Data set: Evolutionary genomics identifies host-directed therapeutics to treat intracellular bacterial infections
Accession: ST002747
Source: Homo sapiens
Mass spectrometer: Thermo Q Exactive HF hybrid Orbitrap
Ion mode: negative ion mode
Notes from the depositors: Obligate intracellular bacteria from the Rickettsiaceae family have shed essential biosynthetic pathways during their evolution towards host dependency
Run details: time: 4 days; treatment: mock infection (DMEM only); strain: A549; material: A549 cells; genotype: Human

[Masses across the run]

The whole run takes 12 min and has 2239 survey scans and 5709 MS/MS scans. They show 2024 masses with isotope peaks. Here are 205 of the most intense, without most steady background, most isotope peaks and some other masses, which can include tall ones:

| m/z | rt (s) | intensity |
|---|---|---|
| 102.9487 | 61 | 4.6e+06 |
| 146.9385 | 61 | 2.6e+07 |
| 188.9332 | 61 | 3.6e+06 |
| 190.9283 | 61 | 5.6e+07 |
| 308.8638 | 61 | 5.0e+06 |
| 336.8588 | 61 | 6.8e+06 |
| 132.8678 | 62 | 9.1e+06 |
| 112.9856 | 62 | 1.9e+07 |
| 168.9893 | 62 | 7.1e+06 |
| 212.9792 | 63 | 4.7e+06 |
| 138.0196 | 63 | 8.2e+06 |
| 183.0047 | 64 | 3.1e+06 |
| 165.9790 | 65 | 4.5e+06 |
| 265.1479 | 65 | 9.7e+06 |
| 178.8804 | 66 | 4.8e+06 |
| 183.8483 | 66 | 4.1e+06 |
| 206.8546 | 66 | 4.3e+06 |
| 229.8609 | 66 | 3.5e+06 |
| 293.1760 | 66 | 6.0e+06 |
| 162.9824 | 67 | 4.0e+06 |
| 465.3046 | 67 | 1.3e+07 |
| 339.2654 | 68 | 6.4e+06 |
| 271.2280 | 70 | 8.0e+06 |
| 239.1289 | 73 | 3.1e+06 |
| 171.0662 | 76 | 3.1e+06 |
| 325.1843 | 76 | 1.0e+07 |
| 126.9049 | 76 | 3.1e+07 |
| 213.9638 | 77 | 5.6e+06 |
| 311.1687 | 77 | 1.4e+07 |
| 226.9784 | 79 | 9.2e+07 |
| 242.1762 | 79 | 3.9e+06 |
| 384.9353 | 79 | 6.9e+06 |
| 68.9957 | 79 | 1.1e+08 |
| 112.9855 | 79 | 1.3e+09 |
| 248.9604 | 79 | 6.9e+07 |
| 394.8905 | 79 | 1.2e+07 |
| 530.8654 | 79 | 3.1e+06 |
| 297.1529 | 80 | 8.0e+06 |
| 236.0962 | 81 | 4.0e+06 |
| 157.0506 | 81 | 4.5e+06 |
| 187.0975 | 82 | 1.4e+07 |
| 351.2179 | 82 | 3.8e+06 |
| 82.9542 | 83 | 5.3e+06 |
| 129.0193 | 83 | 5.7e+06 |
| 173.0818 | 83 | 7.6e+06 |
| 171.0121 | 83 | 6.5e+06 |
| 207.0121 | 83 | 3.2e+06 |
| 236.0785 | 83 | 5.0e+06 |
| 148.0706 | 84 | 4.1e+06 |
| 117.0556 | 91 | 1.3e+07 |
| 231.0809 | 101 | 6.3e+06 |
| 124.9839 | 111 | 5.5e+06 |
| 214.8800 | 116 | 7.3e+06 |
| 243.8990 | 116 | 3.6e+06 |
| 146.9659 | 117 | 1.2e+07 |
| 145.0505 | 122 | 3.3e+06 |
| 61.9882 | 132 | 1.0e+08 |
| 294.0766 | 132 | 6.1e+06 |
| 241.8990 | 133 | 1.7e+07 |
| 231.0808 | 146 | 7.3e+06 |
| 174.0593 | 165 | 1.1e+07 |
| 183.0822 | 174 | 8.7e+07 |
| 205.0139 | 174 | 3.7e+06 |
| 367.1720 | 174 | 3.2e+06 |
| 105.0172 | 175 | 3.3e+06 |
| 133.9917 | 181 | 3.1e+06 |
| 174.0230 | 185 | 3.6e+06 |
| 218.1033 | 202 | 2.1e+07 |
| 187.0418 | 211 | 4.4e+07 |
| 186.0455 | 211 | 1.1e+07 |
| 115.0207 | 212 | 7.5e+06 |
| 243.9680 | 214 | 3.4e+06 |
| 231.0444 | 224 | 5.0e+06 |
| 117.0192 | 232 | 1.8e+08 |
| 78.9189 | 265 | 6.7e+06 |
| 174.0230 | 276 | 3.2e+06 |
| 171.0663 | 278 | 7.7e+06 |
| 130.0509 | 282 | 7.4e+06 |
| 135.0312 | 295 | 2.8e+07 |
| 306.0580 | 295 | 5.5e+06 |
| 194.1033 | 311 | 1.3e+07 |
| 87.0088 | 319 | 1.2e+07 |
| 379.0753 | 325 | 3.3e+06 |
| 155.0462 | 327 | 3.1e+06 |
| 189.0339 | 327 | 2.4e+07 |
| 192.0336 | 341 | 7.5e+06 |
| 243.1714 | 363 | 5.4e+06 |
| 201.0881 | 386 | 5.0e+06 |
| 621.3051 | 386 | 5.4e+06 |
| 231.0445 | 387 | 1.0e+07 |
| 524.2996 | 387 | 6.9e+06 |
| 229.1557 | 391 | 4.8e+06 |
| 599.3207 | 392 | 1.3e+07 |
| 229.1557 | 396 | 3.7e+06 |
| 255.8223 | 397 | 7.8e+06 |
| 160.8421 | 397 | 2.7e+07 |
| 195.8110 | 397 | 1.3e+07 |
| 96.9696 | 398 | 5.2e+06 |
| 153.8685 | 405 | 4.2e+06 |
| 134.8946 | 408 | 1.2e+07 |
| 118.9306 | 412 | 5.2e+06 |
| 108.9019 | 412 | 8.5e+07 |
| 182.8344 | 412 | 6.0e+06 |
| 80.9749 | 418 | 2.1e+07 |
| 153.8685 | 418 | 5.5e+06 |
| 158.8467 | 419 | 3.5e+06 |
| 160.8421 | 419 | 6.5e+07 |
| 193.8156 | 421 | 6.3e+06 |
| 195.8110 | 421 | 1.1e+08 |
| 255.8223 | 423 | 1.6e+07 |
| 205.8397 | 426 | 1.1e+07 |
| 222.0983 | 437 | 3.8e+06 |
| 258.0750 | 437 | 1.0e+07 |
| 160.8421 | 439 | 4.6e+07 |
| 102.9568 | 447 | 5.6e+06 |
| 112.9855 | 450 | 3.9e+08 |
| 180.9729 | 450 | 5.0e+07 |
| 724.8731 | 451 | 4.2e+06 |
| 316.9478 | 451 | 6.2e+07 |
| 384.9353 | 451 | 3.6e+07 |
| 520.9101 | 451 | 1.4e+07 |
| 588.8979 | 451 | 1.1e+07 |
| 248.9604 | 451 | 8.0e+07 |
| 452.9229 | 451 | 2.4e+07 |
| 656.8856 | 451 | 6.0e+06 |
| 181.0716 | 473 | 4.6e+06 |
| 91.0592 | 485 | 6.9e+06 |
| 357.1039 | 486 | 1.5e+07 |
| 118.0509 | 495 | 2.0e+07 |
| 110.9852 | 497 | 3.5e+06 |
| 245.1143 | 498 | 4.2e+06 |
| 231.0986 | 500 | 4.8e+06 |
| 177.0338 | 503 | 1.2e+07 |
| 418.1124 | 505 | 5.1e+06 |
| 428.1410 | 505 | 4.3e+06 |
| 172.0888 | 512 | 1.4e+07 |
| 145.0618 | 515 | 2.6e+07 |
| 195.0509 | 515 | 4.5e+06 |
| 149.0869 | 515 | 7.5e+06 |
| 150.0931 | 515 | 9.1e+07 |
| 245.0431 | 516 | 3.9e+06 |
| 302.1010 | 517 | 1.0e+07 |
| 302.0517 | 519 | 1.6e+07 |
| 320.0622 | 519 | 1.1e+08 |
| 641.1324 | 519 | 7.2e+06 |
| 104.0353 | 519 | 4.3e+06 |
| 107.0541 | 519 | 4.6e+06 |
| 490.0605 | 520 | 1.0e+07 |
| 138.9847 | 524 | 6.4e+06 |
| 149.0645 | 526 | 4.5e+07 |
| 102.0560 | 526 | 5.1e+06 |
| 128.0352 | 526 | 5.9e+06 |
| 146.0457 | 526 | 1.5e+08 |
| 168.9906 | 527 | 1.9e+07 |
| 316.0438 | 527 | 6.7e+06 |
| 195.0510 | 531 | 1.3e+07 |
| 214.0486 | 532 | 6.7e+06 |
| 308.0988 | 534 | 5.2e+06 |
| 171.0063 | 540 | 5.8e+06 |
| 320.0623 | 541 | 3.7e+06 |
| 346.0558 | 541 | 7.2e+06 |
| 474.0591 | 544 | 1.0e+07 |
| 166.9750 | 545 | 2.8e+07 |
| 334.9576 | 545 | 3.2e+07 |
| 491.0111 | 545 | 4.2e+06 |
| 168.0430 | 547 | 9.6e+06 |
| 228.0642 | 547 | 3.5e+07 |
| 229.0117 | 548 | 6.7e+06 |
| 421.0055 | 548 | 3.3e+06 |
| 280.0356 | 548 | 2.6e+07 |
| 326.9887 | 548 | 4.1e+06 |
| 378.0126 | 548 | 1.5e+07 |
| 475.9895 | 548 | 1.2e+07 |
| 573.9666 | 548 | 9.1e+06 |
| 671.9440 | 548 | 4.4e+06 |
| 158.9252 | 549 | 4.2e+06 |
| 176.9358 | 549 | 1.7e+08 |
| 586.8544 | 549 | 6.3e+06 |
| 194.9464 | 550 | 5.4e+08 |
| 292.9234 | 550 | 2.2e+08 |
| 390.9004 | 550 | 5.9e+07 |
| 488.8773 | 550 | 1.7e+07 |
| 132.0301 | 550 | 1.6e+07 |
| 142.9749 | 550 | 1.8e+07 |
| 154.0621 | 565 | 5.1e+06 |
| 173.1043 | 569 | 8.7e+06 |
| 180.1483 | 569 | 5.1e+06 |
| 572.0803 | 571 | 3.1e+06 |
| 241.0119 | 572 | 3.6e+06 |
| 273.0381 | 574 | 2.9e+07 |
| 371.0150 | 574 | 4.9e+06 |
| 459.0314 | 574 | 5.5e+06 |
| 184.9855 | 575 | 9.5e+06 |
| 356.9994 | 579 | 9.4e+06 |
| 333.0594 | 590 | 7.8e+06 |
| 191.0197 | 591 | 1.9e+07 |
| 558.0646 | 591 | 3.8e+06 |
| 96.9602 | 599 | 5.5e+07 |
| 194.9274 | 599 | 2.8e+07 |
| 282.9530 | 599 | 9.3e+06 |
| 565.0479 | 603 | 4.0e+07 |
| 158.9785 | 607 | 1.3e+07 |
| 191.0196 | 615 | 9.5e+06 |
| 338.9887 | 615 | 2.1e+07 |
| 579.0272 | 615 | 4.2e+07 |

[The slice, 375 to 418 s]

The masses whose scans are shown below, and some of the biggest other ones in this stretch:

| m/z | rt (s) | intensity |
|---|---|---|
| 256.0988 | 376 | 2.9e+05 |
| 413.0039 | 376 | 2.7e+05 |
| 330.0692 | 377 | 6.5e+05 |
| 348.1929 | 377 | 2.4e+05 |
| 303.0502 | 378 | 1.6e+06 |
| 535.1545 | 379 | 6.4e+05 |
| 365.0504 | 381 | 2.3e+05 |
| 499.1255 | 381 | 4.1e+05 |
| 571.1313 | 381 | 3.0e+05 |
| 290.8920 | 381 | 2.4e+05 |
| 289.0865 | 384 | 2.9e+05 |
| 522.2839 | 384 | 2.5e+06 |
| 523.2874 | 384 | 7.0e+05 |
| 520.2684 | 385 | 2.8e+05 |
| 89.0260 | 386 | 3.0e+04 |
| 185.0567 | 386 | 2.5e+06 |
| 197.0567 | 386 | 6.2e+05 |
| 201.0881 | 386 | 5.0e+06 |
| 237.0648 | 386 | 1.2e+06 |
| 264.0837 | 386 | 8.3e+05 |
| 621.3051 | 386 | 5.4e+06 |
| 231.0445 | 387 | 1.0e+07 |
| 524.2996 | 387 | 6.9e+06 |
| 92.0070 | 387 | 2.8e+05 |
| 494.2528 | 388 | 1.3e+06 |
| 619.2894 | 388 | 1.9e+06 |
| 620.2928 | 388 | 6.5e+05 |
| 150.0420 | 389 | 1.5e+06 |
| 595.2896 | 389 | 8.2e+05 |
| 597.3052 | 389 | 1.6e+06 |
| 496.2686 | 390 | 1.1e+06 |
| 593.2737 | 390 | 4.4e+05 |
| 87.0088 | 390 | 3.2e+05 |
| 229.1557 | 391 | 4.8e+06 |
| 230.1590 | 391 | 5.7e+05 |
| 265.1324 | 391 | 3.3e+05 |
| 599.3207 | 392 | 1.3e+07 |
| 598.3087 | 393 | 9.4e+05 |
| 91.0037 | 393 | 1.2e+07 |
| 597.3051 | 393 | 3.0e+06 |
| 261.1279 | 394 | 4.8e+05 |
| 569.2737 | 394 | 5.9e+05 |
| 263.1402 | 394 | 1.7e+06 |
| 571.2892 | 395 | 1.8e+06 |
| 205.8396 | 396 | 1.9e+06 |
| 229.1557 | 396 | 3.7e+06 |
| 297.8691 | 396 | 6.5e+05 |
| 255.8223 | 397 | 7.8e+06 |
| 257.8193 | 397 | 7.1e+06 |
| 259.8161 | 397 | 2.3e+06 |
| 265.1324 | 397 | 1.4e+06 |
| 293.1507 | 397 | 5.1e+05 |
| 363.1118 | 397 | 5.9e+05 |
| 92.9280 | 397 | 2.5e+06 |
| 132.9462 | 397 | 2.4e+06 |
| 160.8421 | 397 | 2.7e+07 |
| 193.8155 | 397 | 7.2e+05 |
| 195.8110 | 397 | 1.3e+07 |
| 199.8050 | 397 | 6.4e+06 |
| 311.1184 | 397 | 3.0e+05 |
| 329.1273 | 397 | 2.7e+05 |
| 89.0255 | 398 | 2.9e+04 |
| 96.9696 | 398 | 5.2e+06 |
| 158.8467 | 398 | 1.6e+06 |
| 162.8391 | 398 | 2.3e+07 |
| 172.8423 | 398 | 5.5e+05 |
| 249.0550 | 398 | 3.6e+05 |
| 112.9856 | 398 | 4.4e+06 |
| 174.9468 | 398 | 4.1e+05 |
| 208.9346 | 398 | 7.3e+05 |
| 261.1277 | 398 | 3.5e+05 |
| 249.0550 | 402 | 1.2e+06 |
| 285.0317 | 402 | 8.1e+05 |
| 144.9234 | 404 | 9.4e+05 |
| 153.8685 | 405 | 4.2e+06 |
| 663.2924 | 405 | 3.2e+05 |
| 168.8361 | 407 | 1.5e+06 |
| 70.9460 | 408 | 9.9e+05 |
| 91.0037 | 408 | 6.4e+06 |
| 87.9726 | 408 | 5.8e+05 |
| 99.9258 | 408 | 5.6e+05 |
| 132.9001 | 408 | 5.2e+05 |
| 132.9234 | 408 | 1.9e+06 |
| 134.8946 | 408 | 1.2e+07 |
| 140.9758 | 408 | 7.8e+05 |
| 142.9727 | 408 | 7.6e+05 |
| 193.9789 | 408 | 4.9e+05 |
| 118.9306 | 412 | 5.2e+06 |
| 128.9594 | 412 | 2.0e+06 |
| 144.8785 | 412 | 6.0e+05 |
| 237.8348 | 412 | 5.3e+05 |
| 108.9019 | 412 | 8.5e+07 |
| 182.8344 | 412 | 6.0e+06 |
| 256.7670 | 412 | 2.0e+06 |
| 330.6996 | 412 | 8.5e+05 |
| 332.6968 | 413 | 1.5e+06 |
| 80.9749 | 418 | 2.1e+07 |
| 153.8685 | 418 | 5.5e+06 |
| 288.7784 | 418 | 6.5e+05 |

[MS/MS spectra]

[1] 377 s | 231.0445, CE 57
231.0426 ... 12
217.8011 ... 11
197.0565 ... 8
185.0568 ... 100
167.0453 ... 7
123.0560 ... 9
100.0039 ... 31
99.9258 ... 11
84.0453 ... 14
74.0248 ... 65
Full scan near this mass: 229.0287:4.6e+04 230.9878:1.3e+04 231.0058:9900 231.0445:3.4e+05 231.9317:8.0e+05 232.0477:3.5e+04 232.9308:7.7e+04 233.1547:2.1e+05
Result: Composition C8H11N2O4S-; not identified further. Estimated probability 1.00.
Assigned peaks: 74.0248 C2H4NO2- loss of C6H7NO2S | 84.0453 C4H6NO- loss of C4H5NO3S | 100.0039 C3H2NO3- loss of C5H9NOS | 123.0560 C6H7N2O- loss of C2H4O3S | 167.0453 C7H7N2O3- loss of CH4OS | 185.0568 C7H9N2O4- loss of CH2S | 197.0565 C8H9N2O4- loss of H2S | 231.0426 C8H11N2O4S- (precursor)

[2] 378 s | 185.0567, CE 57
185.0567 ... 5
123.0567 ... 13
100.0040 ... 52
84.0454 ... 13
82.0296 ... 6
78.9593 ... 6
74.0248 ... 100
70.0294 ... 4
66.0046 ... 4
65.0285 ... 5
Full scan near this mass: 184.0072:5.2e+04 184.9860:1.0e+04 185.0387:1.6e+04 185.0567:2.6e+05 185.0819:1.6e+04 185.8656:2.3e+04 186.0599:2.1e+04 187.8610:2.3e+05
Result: Elutes with scan 1, which has this ion among its fragments, so it may be a piece broken off in the ion source. Going by this scan only: Composition C7H9N2O4-; not identified further. May be an in-source fragment. Estimated probability 1.00.
Assigned peaks: 74.0248 C2H4NO2- loss of C5H5NO2 | 82.0296 C4H4NO- loss of C3H5NO3 | 84.0454 C4H6NO- loss of C3H3NO3 | 100.0040 C3H2NO3- loss of C4H7NO | 123.0567 C6H7N2O- loss of CH2O3 | 185.0567 C7H9N2O4- (precursor)

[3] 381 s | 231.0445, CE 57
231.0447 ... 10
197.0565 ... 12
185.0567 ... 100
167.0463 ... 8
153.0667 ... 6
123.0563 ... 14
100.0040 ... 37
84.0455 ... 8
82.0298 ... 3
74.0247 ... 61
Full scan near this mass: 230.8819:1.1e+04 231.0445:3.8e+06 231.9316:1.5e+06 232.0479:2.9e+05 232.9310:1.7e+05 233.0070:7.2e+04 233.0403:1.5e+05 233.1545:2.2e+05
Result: Composition C8H11N2O4S-; not identified further. Estimated probability 0.99.
Assigned peaks: 74.0247 C2H4NO2- loss of C6H7NO2S | 84.0455 C4H6NO- loss of C4H5NO3S | 100.0040 C3H2NO3- loss of C5H9NOS | 123.0563 C6H7N2O- loss of C2H4O3S | 153.0667 C7H9N2O2- loss of CH2O2S | 167.0463 C7H7N2O3- loss of CH4OS | 185.0567 C7H9N2O4- loss of CH2S | 197.0565 C8H9N2O4- loss of H2S | 231.0447 C8H11N2O4S- (precursor)

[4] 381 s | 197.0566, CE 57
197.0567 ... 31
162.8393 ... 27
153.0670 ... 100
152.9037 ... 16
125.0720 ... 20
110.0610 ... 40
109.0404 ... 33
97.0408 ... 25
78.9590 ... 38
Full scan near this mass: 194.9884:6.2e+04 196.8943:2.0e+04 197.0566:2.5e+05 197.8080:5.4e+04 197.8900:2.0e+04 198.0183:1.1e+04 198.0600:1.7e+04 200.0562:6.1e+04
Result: Elutes with scan 3, which has this ion among its fragments, so it may be a piece formed before the scan. From this scan alone: Likely formula C8H10N2O4 ([M-H]-, ion C8H9N2O4-). Estimated probability 0.90.
Possible structures for C8H10N2O4 [M-H]- (probability): O=C(O)C1CCC2C(=O)NCC(=O)N12: 0.11 | Clavaminic acid, NCC=C1OC2CC(=O)N2C1C(=O)O: 0.09 | 2,6-diisocyanatohexanoic acid, O=C=NCCCCC(N=C=O)C(=O)O: 0.08 | other: 0.72
Assigned peaks: 97.0408 C4H5N2O- loss of C4H4O3 | 109.0404 C5H5N2O- loss of C3H4O3 | 110.0610 C6H8NO- loss of C2HNO3 | 125.0720 C6H9N2O- loss of C2O3 | 153.0670 C7H9N2O2- loss of CO2 | 197.0567 C8H9N2O4- (precursor)

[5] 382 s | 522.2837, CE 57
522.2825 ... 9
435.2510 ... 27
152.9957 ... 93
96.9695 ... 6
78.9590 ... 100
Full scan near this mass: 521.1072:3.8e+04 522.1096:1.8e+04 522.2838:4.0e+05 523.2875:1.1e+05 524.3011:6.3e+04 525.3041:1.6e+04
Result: C24H46NO9P, seen as [M-H]-: LPS 18:1. The chain is known only by its carbons and double bonds.
Assigned peaks: 78.9590 O3P- | 96.9695 H2O4P- | 152.9957 C3H6O5P- | 522.2825 C24H45NO9P- (precursor)

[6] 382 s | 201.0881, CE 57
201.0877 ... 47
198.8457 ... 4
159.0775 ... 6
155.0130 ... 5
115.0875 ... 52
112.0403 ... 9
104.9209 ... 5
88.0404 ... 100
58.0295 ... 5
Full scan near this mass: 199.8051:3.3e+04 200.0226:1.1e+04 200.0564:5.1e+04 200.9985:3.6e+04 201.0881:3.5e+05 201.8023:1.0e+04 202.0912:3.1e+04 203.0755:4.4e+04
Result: Composition C8H13N2O4-; not identified further. Estimated probability 0.95.
Assigned peaks: 58.0295 C2H4NO- loss of C6H9NO3 | 88.0404 C3H6NO2- loss of C5H7NO2 | 112.0403 C5H6NO2- loss of C3H7NO2 | 115.0875 C5H11N2O- loss of C3H2O3 | 159.0775 C6H11N2O3- loss of C2H2O | 201.0877 C8H13N2O4- (precursor)

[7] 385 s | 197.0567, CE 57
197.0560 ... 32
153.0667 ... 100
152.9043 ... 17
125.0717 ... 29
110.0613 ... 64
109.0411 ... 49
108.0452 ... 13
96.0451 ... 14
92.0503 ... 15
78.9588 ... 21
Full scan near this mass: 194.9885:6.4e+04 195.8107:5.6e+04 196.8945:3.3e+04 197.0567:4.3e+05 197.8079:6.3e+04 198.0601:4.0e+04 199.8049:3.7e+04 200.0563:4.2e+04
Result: Comes out with scan 3, whose fragments include this mass, so it may be a piece broken off in the ion source. Without that clue: Likely formula C8H10N2O4 ([M-H]-, ion C8H9N2O4-). Estimated probability 0.90.
Possible structures for C8H10N2O4 [M-H]- (probability): O=C(O)C1CCC2C(=O)NCC(=O)N12: 0.11 | Clavaminic acid, NCC=C1OC2CC(=O)N2C1C(=O)O: 0.09 | 2,6-diisocyanatohexanoic acid, O=C=NCCCCC(N=C=O)C(=O)O: 0.08 | other: 0.72
Assigned peaks: 92.0503 C6H6N- loss of C2H3NO4 | 96.0451 C5H6NO- loss of C3H3NO3 | 108.0452 C6H6NO- loss of C2H3NO3 | 109.0411 C5H5N2O- loss of C3H4O3 | 110.0613 C6H8NO- loss of C2HNO3 | 125.0717 C6H9N2O- loss of C2O3 | 153.0667 C7H9N2O2- loss of CO2 | 197.0560 C8H9N2O4- (precursor)

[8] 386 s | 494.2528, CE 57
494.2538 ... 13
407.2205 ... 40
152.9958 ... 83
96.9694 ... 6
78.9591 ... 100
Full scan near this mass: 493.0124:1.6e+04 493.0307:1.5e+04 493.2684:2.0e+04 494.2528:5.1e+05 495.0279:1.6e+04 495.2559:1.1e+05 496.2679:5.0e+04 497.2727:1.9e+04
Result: Probably LPS 16:1, C22H42NO9P, as [M-H]-. Estimated probability 0.88.
Assigned peaks: 78.9591 O3P- | 96.9694 H2O4P- | 152.9958 C3H6O5P- | 407.2205 C19H36O7P- loss of C3H5NO2 | 494.2538 C22H41NO9P- (precursor)

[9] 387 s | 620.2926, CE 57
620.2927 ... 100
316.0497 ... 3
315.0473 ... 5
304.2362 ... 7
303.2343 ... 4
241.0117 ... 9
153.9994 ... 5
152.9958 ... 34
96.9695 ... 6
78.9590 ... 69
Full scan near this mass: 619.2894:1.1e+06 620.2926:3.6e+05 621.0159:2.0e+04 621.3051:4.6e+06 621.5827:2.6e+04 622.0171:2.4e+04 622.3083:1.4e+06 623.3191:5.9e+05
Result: A weak lead: LPI 20:4, C29H49O12P, [M-H]-. What was isolated is the M+1 isotope of that ion. Estimated probability 0.61.

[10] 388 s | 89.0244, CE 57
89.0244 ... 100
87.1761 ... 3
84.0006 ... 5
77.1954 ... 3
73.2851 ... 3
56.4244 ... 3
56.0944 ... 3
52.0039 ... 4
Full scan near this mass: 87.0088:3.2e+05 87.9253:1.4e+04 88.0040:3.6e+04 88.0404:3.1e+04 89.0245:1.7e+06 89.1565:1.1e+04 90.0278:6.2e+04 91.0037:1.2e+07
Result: Composition C3H5O3-; not identified further. A better scan would help confirm this.

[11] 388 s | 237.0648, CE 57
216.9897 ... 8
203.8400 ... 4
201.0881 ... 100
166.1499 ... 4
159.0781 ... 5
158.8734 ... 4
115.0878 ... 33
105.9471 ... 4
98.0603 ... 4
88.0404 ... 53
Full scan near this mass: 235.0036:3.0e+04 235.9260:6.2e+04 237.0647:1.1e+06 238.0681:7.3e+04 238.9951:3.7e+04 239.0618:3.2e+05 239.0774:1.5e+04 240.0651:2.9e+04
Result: Elutes with scan 6, and the two masses fit one molecule, C8H14N2O4, as [M-H]- there and [M+Cl]- here. Likely 2-[[(2S)-2-acetamidopropanoyl]amino]propanoic acid, CC(=O)NC(C)C(=O)NC(C)C(=O)O or a close isomer (C8H14N2O4, [M+Cl]-). Estimated probability 0.72. Class: Carboxylic acids and derivatives.
Assigned peaks: 88.0404 C3H6NO2- loss of C5H8ClNO2 | 98.0603 C5H8NO- loss of C3H6ClNO3 | 115.0878 C5H11N2O- loss of C3H3ClO3 | 159.0781 C6H11N2O3- loss of C2H3ClO | 201.0881 C8H13N2O4- loss of HCl

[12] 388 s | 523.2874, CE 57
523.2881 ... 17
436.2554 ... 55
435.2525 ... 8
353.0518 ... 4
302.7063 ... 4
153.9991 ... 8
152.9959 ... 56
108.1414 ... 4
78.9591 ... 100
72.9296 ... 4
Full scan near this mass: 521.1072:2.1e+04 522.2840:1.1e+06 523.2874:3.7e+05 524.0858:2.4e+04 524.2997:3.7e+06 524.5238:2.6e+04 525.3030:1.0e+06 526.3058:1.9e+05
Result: Probably LPS 18:1, C24H46NO9P, as [M-H]-. What was isolated is the M+1 isotope of that ion. Estimated probability 0.86.

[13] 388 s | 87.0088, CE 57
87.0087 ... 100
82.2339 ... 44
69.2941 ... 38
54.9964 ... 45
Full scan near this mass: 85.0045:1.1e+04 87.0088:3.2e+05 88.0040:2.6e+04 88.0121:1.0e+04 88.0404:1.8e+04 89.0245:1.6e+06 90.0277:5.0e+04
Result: Composition C3H3O3-; not identified further. A better scan would help confirm this. Some main peaks are unassigned, so the spectrum may be mixed.

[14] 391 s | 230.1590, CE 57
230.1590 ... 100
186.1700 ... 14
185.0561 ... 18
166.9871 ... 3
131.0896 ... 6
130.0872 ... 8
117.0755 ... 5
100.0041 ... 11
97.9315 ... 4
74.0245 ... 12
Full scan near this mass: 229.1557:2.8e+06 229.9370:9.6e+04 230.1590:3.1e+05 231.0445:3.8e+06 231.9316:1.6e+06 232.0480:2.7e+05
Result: Composition C11H21N2O3-; not identified further. What was isolated is the M+1 isotope of that ion.

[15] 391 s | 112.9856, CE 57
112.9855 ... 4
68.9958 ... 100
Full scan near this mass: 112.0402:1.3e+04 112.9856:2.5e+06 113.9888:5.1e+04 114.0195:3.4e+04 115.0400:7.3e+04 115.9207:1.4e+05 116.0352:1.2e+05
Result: [M-H]- of C2HF3O2; best candidate, uncertain: Trifluoroacetic acid, O=C(O)C(F)(F)F. Estimated probability 0.56. Class: Carboxylic acids and derivatives.
Possible structures for C2HF3O2 [M-H]- (probability): Trifluoroacetic acid, O=C(O)C(F)(F)F: 0.56 | 2,2-difluoro-2-hydroxyacetyl fluoride, O=C(F)C(O)(F)F: 0.10 | 3,3,4-trifluorodioxetane, FC1OOC1(F)F: 0.04 | other: 0.30
Assigned peaks: 68.9958 CF3- loss of CO2 | 112.9855 C2F3O2- (precursor)

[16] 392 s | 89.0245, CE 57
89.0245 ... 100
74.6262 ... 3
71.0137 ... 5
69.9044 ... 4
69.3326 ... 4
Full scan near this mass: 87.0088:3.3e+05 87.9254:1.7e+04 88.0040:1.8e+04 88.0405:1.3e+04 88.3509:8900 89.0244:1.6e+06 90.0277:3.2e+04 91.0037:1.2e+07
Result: Composition C3H5O3-; not identified further. A better scan would help confirm this.

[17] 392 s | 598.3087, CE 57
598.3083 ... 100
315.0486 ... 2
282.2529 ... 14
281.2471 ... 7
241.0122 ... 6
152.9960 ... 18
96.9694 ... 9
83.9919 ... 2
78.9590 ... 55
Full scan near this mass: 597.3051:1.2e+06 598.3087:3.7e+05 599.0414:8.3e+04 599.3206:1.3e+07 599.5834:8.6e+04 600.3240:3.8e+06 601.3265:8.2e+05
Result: [M-H]- of LPI 18:1, C27H51O12P. What was isolated is the M+1 isotope of that ion. Estimated probability 0.92.

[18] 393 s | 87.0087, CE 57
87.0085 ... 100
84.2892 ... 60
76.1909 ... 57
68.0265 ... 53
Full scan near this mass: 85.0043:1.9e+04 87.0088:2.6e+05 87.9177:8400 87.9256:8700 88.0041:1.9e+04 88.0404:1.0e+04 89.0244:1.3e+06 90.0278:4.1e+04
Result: Composition C3H3O3-; not identified further. A better scan would help confirm this. Some main peaks are unassigned, so the spectrum may be mixed.

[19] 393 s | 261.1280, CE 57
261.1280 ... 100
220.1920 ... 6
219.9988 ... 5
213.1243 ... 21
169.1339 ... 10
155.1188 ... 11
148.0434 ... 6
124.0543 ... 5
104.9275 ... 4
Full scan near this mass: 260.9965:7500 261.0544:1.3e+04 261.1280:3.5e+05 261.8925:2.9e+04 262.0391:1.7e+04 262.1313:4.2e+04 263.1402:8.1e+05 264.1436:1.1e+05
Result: [M-H]- of C11H22N2O3S; a weak lead is Leu-met, CSCCC(NC(=O)C(N)CC(C)C)C(=O)O or something close to it. Estimated probability 0.51. Class: Carboxylic acids and derivatives.
Possible structures for C11H22N2O3S [M-H]- (probability): H-Ile-Met-OH, CCC(C)C(N)C(=O)NC(CCSC)C(=O)O: 0.18 | Leu-met, CSCCC(NC(=O)C(N)CC(C)C)C(=O)O: 0.18 | other: 0.64
Assigned peaks: 148.0434 C5H10NO2S- loss of C6H11NO | 155.1188 C8H15N2O- loss of C3H6O2S | 169.1339 C9H17N2O- loss of C2H4O2S | 213.1243 C10H17N2O3- loss of CH4S | 261.1280 C11H21N2O3S- (precursor)

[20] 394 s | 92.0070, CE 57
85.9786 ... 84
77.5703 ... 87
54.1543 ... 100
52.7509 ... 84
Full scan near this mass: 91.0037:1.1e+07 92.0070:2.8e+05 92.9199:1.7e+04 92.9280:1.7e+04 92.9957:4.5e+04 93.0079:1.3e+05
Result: Ion formula probably C2H3O4-. What was isolated is the M+1 isotope of that ion.

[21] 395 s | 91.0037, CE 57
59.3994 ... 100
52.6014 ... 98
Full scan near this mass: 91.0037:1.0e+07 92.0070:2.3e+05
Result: Ion formula probably C2H3O4-. A better scan would help confirm this. Some main peaks are unassigned, so the spectrum may be mixed.

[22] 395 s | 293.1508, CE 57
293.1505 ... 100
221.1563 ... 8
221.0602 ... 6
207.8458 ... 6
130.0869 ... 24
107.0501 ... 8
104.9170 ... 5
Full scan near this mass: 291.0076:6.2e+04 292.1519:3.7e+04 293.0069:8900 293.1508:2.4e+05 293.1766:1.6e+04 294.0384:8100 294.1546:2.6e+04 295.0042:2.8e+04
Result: Ion formula probably C15H21N2O4-. Estimated probability 0.66.
Possible structures for C15H22N2O4 [M-H]- (probability): H-Tyr-Ile-OH, CCC(C)C(NC(=O)C(N)Cc1ccc(O)cc1)C(=O)O: 0.22 | H-Tyr-Leu-OH, CC(C)CC(NC(=O)C(N)Cc1ccc(O)cc1)C(=O)O: 0.09 | COc1cccc(CNC(=O)NC(CC(C)C)C(=O)O)c1: 0.04 | other: 0.65
Assigned peaks: 107.0501 C7H7O- loss of C8H14N2O3 | 130.0869 C6H12NO2- loss of C9H9NO2 | 293.1505 C15H21N2O4- (precursor)

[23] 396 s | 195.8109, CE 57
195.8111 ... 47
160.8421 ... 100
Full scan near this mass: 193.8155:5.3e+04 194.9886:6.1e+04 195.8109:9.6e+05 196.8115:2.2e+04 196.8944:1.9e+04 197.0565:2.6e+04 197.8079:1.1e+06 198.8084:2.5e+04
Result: Reads as inorganic or metal-containing ion. A better scan would help confirm this. Estimated probability 0.78.

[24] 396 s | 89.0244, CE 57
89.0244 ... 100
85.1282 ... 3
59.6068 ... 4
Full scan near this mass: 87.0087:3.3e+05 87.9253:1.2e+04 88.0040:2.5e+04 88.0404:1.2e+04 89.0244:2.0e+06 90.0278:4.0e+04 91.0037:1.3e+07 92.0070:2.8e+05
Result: Composition C3H5O3-; not identified further. A better scan would help confirm this.

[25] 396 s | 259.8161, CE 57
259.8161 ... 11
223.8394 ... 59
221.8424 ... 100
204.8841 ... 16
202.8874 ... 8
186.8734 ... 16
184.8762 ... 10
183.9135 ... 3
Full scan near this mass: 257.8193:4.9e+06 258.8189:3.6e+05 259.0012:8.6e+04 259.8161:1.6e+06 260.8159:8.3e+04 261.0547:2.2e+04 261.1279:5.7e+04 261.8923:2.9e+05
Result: Reads as inorganic or metal-containing ion. Estimated probability 0.80.

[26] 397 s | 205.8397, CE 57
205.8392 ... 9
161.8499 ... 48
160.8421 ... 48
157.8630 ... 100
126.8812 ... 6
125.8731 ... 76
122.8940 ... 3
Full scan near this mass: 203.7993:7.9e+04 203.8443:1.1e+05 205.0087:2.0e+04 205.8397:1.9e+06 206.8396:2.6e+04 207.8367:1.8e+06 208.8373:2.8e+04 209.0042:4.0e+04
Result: Reads as inorganic or metal-containing ion. Estimated probability 0.80.

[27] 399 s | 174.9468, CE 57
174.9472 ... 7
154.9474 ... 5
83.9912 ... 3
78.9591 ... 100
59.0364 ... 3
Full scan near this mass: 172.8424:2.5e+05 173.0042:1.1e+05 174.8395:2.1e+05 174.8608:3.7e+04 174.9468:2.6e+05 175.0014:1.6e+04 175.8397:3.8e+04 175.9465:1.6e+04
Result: Reads as inorganic or metal-containing ion. Estimated probability 0.65. The spectrum may be mixed.

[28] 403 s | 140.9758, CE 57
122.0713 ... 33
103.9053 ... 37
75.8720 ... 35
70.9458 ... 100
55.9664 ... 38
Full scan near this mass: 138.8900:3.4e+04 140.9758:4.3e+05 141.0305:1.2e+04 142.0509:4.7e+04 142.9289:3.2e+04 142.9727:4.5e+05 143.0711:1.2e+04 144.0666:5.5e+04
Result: Reads as inorganic or metal-containing ion. Estimated probability 0.65.

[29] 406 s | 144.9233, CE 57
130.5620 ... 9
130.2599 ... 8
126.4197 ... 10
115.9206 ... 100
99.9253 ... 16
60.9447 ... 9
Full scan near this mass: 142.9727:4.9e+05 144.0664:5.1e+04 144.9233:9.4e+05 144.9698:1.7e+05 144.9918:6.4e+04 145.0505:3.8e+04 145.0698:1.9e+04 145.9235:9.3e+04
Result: Reads as inorganic or metal-containing ion. Estimated probability 0.80.

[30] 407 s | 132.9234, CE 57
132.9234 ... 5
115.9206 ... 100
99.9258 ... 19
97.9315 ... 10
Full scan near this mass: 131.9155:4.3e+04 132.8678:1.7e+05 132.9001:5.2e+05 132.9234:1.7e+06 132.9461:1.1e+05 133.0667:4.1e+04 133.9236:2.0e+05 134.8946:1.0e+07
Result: Reads as inorganic or metal-containing ion. Estimated probability 0.80.

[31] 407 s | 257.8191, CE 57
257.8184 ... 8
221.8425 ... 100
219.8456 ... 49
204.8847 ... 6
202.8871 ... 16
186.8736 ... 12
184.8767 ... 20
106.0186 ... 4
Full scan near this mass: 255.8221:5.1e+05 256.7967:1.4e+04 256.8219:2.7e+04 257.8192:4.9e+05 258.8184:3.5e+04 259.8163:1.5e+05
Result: Reads as inorganic or metal-containing ion. Estimated probability 0.80.

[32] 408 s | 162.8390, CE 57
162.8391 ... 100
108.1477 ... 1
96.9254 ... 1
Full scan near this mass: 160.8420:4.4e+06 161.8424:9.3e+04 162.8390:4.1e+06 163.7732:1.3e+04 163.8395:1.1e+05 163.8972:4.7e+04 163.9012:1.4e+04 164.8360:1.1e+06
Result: Reads as inorganic or metal-containing ion. A better scan would help confirm this. Estimated probability 0.78.

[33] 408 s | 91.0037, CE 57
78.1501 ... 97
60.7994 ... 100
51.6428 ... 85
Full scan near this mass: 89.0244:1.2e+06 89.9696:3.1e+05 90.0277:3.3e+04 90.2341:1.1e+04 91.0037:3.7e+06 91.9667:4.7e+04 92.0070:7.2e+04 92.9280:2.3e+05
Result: Ion formula probably C2H3O4-. A better scan would help confirm this. Some main peaks are unassigned, so the spectrum may be mixed.

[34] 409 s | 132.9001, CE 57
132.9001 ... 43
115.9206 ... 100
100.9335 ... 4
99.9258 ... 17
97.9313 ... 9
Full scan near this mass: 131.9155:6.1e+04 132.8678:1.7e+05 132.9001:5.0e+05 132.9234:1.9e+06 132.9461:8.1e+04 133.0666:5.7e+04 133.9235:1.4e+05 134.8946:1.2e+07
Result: Reads as inorganic or metal-containing ion. Estimated probability 0.80. The spectrum may be mixed.

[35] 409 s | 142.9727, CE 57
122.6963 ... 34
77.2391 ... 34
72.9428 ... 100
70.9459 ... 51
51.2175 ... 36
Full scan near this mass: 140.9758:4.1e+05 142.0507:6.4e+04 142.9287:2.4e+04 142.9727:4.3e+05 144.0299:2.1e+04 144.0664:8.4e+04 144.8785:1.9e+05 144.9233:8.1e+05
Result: Reads as inorganic or metal-containing ion. Estimated probability 0.80.

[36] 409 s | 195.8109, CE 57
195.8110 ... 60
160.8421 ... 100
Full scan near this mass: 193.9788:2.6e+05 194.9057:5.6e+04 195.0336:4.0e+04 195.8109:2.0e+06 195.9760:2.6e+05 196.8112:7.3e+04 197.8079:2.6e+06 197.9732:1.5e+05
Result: Reads as inorganic or metal-containing ion. Estimated probability 0.80.

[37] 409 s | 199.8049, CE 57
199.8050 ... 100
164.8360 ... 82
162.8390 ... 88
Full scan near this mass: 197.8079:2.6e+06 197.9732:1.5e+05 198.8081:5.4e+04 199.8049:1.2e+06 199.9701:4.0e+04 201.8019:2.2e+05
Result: Reads as inorganic or metal-containing ion. A better scan would help confirm this. Estimated probability 0.78.

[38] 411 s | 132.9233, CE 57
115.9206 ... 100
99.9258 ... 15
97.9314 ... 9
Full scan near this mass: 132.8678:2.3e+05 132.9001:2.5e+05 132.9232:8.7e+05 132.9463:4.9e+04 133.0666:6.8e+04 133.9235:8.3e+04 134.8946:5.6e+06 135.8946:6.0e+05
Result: Reads as inorganic or metal-containing ion. A better scan would help confirm this. Estimated probability 0.78.

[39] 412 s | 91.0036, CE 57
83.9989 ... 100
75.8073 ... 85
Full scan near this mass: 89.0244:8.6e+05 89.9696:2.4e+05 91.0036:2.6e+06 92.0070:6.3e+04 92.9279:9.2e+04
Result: Ion formula probably C2H3O4-. A better scan would help confirm this. Some main peaks are unassigned, so the spectrum may be mixed.

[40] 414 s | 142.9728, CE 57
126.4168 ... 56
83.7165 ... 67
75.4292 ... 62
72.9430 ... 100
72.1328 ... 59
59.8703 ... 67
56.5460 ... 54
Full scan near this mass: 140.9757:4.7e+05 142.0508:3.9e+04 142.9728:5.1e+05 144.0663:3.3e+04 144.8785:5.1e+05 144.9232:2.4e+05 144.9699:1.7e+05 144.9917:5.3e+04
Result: Reads as inorganic or metal-containing ion. A better scan would help confirm this. Estimated probability 0.78.

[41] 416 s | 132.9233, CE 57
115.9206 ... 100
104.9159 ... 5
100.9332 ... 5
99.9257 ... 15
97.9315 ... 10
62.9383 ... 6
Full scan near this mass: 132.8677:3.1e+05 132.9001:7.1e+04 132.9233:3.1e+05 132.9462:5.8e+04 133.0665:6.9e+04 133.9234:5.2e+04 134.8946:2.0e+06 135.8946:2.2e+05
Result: Reads as inorganic or metal-containing ion. Estimated probability 0.80. The spectrum may be mixed.

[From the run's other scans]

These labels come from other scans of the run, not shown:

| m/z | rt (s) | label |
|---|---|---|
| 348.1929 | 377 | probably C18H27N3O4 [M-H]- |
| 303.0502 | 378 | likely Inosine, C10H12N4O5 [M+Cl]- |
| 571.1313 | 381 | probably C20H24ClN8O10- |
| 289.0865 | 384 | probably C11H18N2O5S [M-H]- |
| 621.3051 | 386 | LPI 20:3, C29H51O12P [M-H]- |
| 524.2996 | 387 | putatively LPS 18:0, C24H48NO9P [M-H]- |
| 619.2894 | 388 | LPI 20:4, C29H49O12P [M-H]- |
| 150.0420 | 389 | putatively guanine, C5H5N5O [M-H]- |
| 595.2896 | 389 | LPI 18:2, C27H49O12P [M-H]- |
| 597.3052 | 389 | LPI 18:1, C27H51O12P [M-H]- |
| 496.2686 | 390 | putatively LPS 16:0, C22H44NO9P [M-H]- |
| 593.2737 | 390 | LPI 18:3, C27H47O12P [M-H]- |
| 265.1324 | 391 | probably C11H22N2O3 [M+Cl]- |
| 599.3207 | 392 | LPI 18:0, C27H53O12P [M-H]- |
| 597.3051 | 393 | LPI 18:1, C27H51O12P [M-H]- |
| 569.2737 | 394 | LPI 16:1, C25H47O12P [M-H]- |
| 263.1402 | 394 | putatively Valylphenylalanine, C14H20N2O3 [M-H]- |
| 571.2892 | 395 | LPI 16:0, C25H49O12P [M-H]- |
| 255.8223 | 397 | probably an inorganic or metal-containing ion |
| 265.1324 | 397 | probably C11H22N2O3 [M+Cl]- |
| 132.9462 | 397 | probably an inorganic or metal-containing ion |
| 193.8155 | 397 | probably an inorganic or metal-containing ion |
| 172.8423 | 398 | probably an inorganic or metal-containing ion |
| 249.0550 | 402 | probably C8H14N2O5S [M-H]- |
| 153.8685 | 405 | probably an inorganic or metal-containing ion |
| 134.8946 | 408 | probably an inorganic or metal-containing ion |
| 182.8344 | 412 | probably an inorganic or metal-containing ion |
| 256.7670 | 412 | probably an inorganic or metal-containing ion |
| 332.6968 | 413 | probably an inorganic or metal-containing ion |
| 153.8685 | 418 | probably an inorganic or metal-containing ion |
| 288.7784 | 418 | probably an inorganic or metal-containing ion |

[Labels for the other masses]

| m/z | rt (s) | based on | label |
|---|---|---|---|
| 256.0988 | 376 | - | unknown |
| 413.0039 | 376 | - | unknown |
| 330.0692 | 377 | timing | probably [M+NO3]- of the molecule that gives 303.0502 (likely Inosine) |
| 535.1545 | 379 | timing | probably [2M-H]- of the molecule that gives 303.0502 (likely Inosine) |
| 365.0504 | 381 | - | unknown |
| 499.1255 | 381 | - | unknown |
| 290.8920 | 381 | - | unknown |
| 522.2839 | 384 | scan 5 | putatively LPS 18:1, C24H46NO9P [M-H]- |
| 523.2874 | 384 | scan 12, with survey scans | probably an isotope peak of 522.2839 |
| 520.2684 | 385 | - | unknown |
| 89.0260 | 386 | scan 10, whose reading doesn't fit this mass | unknown |
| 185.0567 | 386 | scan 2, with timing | C7H9N2O4-, probably an in-source fragment of the molecule that gives 231.0445 (C8H11N2O4S-) |
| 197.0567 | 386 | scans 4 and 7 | probably C8H10N2O4 [M-H]- |
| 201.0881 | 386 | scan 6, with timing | probably [M-H]- of the molecule that gives 237.0648 (C8H14N2O4) |
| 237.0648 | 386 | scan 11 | likely 2-[[(2S)-2-acetamidopropanoyl]amino]propanoic acid or an isomer, C8H14N2O4 [M+Cl]- |
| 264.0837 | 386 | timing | probably [M+NO3]- of the molecule that gives 237.0648 (C8H14N2O4) |
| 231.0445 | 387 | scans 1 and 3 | C8H11N2O4S- |
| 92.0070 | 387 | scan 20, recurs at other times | perhaps an isotope peak of C2H3O4- (perhaps background, or a peak's tail) |
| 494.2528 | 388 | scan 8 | likely LPS 16:1, C22H42NO9P [M-H]- |
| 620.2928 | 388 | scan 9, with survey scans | probably an isotope peak of 619.2894 |
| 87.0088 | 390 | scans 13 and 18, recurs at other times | probably C3H3O3- (the spectrum may be mixed) (perhaps background, or a peak's tail) |
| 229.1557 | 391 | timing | probably [M-H]- of the molecule that gives 265.1324 (C11H22N2O3) |
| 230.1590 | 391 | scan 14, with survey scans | probably an isotope peak of 229.1557 |
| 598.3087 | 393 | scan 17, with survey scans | probably an isotope peak of 597.3051 |
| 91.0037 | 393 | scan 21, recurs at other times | tentatively C2H3O4- (the spectrum may be mixed) (perhaps background, or a peak's tail) |
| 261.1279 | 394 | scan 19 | tentatively Leu-met or an isomer, C11H22N2O3S [M-H]- |
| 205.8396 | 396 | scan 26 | probably an inorganic or metal-containing ion |
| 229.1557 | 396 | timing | probably [M-H]- of the molecule that gives 265.1324 (C11H22N2O3) |
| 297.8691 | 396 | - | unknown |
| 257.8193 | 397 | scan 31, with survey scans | probably an isotope peak of 255.8223 |
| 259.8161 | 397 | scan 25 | probably an inorganic or metal-containing ion |
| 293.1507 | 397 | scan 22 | tentatively C15H21N2O4- |
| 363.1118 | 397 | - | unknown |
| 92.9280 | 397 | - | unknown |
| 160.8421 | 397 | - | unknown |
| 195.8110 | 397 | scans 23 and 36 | probably an inorganic or metal-containing ion |
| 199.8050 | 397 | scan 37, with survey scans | probably an isotope peak of 197.8080 |
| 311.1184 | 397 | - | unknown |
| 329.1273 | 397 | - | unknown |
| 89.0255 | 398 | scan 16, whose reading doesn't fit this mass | unknown |
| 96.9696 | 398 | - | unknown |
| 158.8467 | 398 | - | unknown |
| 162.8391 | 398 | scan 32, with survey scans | probably an isotope peak of 160.8421 |
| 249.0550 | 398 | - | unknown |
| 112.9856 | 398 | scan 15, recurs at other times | tentatively Trifluoroacetic acid, C2HF3O2 [M-H]-, usually a lab contaminant (perhaps background, or a peak's tail) |
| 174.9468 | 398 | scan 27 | probably an inorganic or metal-containing ion |
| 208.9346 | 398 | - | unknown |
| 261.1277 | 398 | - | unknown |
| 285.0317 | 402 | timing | probably [M+Cl]- of the molecule that gives 249.0550 (C8H14N2O5S) |
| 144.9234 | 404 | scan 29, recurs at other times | probably an inorganic or metal-containing ion (perhaps background, or a peak's tail) |
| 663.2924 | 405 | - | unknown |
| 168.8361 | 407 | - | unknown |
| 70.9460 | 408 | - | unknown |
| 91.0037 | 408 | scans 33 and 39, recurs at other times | tentatively C2H3O4- (the spectrum may be mixed) (perhaps background, or a peak's tail) |
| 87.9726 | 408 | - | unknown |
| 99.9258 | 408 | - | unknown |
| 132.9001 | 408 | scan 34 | probably an inorganic or metal-containing ion |
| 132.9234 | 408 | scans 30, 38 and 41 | probably an inorganic or metal-containing ion |
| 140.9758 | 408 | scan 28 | probably an inorganic or metal-containing ion |
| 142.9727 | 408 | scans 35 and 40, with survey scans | probably an isotope peak of 140.9758 |
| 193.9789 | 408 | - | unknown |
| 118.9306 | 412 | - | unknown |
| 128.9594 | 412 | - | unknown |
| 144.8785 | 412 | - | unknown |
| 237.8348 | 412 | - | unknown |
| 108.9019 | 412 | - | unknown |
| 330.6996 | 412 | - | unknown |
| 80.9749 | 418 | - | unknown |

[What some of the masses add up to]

- At 378 s, 3 masses probably come from one molecule, likely Inosine (C10H12N4O5): 303.0502 [M+Cl]-, 330.0692 [M+NO3]- and 535.1545 [2M-H]-.
- At 386 s, 3 masses probably come from one molecule, likely 2-[[(2S)-2-acetamidopropanoyl]amino]propanoic acid or an isomer (C8H14N2O4): 237.0648 [M+Cl]-, 201.0881 [M-H]- and 264.0837 [M+NO3]-.
- At 391 s, 2 masses probably come from one molecule, C11H22N2O3: 265.1324 [M+Cl]- and 229.1557 [M-H]-.
- At 397 s, 2 masses probably come from one molecule, C11H22N2O3: 265.1324 [M+Cl]- and 229.1557 [M-H]-.
- At 402 s, 2 masses probably come from one molecule, C8H14N2O5S: 249.0550 [M-H]- and 285.0317 [M+Cl]-.